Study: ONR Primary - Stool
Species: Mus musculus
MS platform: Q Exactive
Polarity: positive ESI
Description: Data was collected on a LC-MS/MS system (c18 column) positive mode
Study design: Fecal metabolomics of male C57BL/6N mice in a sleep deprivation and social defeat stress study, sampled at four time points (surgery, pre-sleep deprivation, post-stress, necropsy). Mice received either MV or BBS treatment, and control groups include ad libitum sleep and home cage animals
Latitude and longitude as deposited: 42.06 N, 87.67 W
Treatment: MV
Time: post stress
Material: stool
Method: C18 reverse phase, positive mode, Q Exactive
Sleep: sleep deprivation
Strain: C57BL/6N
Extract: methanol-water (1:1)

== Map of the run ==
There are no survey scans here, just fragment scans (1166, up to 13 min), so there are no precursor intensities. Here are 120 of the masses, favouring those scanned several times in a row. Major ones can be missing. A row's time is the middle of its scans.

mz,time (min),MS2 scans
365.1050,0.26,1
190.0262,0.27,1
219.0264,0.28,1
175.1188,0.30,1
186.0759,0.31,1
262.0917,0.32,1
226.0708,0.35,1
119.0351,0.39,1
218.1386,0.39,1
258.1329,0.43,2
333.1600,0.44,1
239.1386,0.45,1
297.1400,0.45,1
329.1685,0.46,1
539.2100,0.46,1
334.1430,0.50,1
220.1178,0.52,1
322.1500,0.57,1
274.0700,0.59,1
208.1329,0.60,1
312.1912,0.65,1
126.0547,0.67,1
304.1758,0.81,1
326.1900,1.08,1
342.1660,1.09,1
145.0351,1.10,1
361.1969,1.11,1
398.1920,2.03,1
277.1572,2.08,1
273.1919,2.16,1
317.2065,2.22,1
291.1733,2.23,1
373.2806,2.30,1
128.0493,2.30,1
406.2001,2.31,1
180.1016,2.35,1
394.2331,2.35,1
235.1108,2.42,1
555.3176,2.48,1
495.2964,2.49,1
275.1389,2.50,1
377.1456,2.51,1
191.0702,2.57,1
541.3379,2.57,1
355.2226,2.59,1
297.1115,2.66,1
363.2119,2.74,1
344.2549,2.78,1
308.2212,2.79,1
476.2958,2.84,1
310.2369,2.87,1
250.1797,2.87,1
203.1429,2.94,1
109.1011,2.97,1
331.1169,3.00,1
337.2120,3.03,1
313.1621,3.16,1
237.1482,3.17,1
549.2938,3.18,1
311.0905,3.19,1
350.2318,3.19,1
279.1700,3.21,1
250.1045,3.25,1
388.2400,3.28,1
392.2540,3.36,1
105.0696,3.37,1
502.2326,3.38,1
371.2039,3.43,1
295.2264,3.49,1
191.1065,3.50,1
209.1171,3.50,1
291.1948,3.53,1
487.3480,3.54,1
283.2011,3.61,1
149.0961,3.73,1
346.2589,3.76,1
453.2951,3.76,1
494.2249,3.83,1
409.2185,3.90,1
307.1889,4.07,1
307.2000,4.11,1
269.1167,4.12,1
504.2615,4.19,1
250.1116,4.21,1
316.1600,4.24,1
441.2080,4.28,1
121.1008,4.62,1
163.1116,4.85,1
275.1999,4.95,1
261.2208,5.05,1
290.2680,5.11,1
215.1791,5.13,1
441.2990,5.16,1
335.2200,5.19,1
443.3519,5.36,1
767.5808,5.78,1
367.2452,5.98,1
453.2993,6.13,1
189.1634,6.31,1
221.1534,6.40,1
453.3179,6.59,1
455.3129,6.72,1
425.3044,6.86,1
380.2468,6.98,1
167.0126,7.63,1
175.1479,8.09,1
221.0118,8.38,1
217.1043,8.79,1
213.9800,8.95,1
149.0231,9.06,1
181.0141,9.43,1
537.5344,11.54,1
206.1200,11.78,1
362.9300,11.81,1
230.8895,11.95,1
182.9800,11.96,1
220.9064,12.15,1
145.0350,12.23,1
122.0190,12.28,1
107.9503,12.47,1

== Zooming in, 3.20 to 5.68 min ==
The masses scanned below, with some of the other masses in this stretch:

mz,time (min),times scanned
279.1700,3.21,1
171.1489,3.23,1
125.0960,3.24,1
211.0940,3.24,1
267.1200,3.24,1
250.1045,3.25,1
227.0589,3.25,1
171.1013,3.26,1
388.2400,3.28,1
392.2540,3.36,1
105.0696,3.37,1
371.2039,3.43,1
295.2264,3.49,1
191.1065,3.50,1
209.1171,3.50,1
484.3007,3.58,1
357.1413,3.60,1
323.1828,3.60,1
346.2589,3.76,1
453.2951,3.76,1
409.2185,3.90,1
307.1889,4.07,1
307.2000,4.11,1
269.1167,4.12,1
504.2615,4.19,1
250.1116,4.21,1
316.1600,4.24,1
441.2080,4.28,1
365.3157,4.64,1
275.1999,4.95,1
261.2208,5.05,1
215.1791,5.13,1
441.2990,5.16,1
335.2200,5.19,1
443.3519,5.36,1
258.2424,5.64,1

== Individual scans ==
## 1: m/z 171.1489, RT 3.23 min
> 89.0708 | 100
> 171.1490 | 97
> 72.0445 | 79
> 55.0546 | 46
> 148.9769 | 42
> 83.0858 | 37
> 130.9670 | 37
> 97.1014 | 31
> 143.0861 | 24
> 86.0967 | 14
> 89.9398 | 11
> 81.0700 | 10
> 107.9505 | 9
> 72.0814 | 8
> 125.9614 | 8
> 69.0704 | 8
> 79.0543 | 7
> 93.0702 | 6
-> Ion C9H19N2O+, likely [M+H]+ of C9H18N2O; structure open. Confidence 0.87.
Structure candidates for C9H18N2O [M+H]+, most likely first:
3-Cyclohexyl-1,1-dimethylurea, CN(C)C(=O)NC1CCCCC1: 20%
none of these: 80%
Peak assignments:
55.0546: C4H7+ (C5H12N2O lost)
69.0704: C5H9+ (C4H10N2O lost)
72.0445: C3H6NO+ (C6H13N lost)
72.0814: C4H10N+ (C5H9NO lost)
79.0543: C6H7+
81.0700: C6H9+ (C3H10N2O lost)
83.0858: C6H11+ (C3H8N2O lost)
86.0967: C5H12N+ (C4H7NO lost)
89.0708: C3H9N2O+ (C6H10 lost)
93.0702: C7H9+
97.1014: C7H13+ (C2H6N2O lost)
171.1490: C9H19N2O+ (precursor)

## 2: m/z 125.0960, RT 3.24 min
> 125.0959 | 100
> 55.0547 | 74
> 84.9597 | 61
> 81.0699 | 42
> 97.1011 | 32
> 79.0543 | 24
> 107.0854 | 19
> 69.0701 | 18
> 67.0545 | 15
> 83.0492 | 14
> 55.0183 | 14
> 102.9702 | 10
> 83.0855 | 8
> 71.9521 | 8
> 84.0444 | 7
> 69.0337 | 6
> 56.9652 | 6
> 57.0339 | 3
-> Ion C8H13O+, likely [M+H]+ of C8H12O; structure open. Confidence 0.79.
Peak assignments:
55.0183: C3H3O+ (C5H10 lost)
55.0547: C4H7+ (C4H6O lost)
57.0339: C3H5O+ (C5H8 lost)
67.0545: C5H7+ (C3H6O lost)
69.0337: C4H5O+ (C4H8 lost)
69.0701: C5H9+ (C3H4O lost)
79.0543: C6H7+ (C2H6O lost)
81.0699: C6H9+ (C2H4O lost)
83.0492: C5H7O+ (C3H6 lost)
83.0855: C6H11+ (C2H2O lost)
97.1011: C7H13+ (CO lost)
107.0854: C8H11+ (H2O lost)
125.0959: C8H13O+ (precursor)

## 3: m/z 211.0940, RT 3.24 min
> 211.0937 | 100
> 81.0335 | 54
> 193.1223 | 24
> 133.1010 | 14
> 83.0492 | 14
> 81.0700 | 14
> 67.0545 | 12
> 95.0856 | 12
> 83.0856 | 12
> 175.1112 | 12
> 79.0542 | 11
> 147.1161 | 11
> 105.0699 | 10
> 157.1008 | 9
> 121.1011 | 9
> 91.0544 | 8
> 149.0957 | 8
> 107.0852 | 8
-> Tentative composition C9H16NaO4+. Confidence 0.76.
Structure candidates for C9H16O4 [M+Na]+, most likely first:
Azelaic acid, O=C(O)CCCCCCCC(=O)O: 26%
Suberic acid monomethyl ester, COC(=O)CCCCCCC(=O)O: 4%
none of these: 70%
Peak assignments:
67.0545: C5H7+ (C4H9NaO4 lost)
79.0542: C6H7+
81.0335: C5H5O+
81.0700: C6H9+ (C3H7NaO4 lost)
83.0492: C5H7O+ (C4H9NaO3 lost)
83.0856: C6H11+ (C3H5NaO4 lost)
91.0544: C7H7+
95.0856: C7H11+ (C2H5NaO4 lost)
105.0699: C8H9+
107.0852: C8H11+
211.0937: C9H16NaO4+ (precursor)

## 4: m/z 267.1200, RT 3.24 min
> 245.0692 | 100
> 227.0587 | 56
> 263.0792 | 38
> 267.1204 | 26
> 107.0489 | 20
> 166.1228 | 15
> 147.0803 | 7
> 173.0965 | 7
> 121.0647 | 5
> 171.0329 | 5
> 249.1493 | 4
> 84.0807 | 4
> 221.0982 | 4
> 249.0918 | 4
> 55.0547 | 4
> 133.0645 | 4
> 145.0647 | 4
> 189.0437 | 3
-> Ion formula C12H20NaO5+; adduct and structure open. This ion alone may not settle the call. Some main peaks are unassigned, so the spectrum may be mixed.

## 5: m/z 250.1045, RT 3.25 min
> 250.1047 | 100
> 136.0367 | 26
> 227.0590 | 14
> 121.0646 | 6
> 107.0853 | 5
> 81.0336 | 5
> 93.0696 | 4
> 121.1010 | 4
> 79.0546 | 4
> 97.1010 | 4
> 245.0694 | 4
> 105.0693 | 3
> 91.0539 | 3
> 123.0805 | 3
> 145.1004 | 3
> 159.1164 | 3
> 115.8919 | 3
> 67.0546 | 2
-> Tentative composition C11H17NNaO4+. Confidence 0.74.
Peak assignments:
67.0546: C5H7+ (C6H10NNaO4 lost)
79.0546: C6H7+ (C5H10NNaO4 lost)
81.0336: C5H5O+ (C6H12NNaO3 lost)
91.0539: C7H7+ (C4H10NNaO4 lost)
93.0696: C7H9+ (C4H8NNaO4 lost)
97.1010: C7H13+ (C4H4NNaO4 lost)
105.0693: C8H9+ (C3H8NNaO4 lost)
107.0853: C8H11+ (C3H6NNaO4 lost)
121.0646: C8H9O+ (C3H8NNaO3 lost)
121.1010: C9H13+ (C2H4NNaO4 lost)
123.0805: C8H11O+ (C3H6NNaO3 lost)
136.0367: C5H7NNaO2+ (C6H10O2 lost)
250.1047: C11H17NNaO4+ (precursor)

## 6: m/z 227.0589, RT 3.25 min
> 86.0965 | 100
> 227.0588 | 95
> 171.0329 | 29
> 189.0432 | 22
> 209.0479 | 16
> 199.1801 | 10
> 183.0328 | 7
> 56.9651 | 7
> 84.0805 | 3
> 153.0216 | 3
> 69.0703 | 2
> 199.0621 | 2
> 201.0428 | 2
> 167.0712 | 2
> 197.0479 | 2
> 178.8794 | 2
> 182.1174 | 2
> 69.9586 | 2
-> Likely metal adduct ion. This scan alone may not settle the call. Confidence 0.95.

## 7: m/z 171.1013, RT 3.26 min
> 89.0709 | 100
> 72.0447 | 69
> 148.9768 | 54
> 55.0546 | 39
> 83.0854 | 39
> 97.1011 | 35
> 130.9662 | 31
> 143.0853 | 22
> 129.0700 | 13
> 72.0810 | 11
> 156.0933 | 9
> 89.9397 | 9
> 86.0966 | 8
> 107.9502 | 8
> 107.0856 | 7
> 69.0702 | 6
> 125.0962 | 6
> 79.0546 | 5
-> Ion formula C9H15O3+; adduct and structure open. This scan alone may not settle the call.

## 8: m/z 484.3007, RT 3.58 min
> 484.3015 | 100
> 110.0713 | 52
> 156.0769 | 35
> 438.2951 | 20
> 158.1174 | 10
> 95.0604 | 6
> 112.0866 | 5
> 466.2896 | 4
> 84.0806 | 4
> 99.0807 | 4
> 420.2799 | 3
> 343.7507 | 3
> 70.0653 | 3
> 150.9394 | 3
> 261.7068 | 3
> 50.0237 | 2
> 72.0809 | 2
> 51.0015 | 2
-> Ion C24H42N3O7+, likely [M+H]+ of C24H41N3O7; structure open. Confidence 0.80.
Structure candidates for C24H41N3O7 [M+H]+, most likely first:
CC(CCCCCCCCCC(=O)NC(Cc1cnc[nH]1)C(=O)O)OC1OC(C)C(O)CC1O (in silico): 11%
none of these: 89%
Peak assignments:
70.0653: C4H8N+
72.0809: C4H10N+
84.0806: C5H10N+
95.0604: C5H7N2+
99.0807: C6H11O+
110.0713: C5H8N3+
112.0866: C5H10N3+
156.0769: C6H10N3O2+
158.1174: C8H16NO2+
438.2951: C23H40N3O5+ (CH2O2 lost)
466.2896: C24H40N3O6+ (H2O lost)
484.3015: C24H42N3O7+ (precursor)

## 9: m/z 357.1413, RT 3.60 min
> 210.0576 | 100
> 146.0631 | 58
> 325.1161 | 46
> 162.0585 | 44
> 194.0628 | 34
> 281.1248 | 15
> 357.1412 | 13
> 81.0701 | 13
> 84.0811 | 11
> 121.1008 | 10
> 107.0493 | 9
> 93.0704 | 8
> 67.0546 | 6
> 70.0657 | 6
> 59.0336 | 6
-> Tentative composition C17H22N2NaO5+. This scan alone may not settle the call. Some main peaks are unassigned, so the spectrum may be mixed.

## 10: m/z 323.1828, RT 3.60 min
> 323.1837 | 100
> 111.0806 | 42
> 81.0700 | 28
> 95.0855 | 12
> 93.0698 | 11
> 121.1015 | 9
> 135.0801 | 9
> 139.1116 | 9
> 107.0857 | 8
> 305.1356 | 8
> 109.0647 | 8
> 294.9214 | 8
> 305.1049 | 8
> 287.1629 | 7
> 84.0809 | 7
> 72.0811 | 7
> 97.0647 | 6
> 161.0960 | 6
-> Mass differences fit 2 H2O to 287.1629. Fragments with one fitting formula: 139.1116 C9H15O+, 121.1015 C9H13+, 111.0806 C7H11O+, 109.0647 C7H9O+, 107.0857 C8H11+, 97.0647 C6H9O+, 95.0855 C7H11+, 93.0698 C7H9+, 84.0809 C5H10N+, 81.0700 C6H9+, 72.0811 C4H10N+. Possible markers: 84.0809 (lysine or pipecolate immonium). Formula: undetermined. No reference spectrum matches.

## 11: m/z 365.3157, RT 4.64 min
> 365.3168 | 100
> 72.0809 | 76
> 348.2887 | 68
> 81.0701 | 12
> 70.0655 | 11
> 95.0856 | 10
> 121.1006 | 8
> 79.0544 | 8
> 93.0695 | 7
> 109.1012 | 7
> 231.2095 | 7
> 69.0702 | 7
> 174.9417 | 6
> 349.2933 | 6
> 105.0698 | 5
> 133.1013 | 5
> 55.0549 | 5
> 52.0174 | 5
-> A weak lead: FA 18:3;O amide of putrescine, C22H40N2O2, [M+H]+. Confidence 0.83.
Peak assignments:
52.0174: C3H2N+
55.0549: C4H7+
69.0702: C5H9+
70.0655: C4H8N+
72.0809: C4H10N+
79.0544: C6H7+
81.0701: C6H9+
93.0695: C7H9+
95.0856: C7H11+
105.0698: C8H9+
109.1012: C8H13+
121.1006: C9H13+
133.1013: C10H13+
231.2095: C17H27+ (C5H14N2O2 lost)
348.2887: C22H38NO2+ (NH3 lost)
365.3168: C22H41N2O2+ (precursor)

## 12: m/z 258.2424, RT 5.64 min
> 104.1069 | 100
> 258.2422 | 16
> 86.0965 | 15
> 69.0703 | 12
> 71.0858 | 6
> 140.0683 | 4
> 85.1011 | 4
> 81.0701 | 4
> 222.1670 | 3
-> [M+H]+ of C15H31NO2; best candidate, uncertain: N-[(2S)-1-hydroxy-3-methylbutan-2-yl]decanamide, CCCCCCCCCC(=O)NC(CO)C(C)C. Confidence 0.67. Class: Fatty Acyls.
Structure candidates for C15H31NO2 [M+H]+, most likely first:
N-[(2S)-1-hydroxy-3-methylbutan-2-yl]decanamide, CCCCCCCCCC(=O)NC(CO)C(C)C: 67%
N-(5-hydroxypentyl)decanamide, CCCCCCCCCC(=O)NCCCCCO: 12%
none of these: 21%
Peak assignments:
69.0703: C5H9+ (C10H23NO2 lost)
71.0858: C5H11+ (C10H21NO2 lost)
86.0965: C5H12N+ (C10H20O2 lost)
104.1069: C5H14NO+ (C10H18O lost)
258.2422: C15H32NO2+ (precursor)

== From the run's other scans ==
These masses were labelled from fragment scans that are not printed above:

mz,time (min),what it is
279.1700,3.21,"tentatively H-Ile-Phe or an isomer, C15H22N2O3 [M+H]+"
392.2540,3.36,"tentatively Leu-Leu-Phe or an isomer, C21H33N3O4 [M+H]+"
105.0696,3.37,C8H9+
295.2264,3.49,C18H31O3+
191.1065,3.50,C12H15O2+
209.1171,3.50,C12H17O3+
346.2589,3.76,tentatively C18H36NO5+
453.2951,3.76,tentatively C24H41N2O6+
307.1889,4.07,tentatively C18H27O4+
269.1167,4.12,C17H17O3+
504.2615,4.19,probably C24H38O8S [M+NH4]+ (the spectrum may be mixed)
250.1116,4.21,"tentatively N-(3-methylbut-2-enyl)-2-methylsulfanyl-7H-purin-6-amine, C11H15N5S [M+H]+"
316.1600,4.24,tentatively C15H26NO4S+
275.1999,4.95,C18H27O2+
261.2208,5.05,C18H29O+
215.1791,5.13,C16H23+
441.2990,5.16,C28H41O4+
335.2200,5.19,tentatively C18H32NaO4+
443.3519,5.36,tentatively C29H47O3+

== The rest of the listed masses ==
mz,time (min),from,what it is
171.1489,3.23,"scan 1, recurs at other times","probably C9H18N2O [M+H]+ (perhaps background, or a peak's tail)"
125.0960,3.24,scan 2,probably C8H12O [M+H]+
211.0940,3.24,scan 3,tentatively C9H16NaO4+
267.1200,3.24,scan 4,probably C12H20NaO5+ (the spectrum may be mixed)
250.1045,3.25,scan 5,tentatively C11H17NNaO4+
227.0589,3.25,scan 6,probably a metal adduct ion
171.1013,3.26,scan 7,probably C9H15O3+
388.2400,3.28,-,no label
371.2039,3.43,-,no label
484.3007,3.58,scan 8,probably C24H41N3O7 [M+H]+
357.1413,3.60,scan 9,tentatively C17H22N2NaO5+ (the spectrum may be mixed)
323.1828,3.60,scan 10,no label
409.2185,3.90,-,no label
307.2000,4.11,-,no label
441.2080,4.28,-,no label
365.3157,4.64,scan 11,"tentatively FA 18:3;O amide of putrescine, C22H40N2O2 [M+H]+"
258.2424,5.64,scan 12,"tentatively N-[(2S)-1-hydroxy-3-methylbutan-2-yl]decanamide, C15H31NO2 [M+H]+"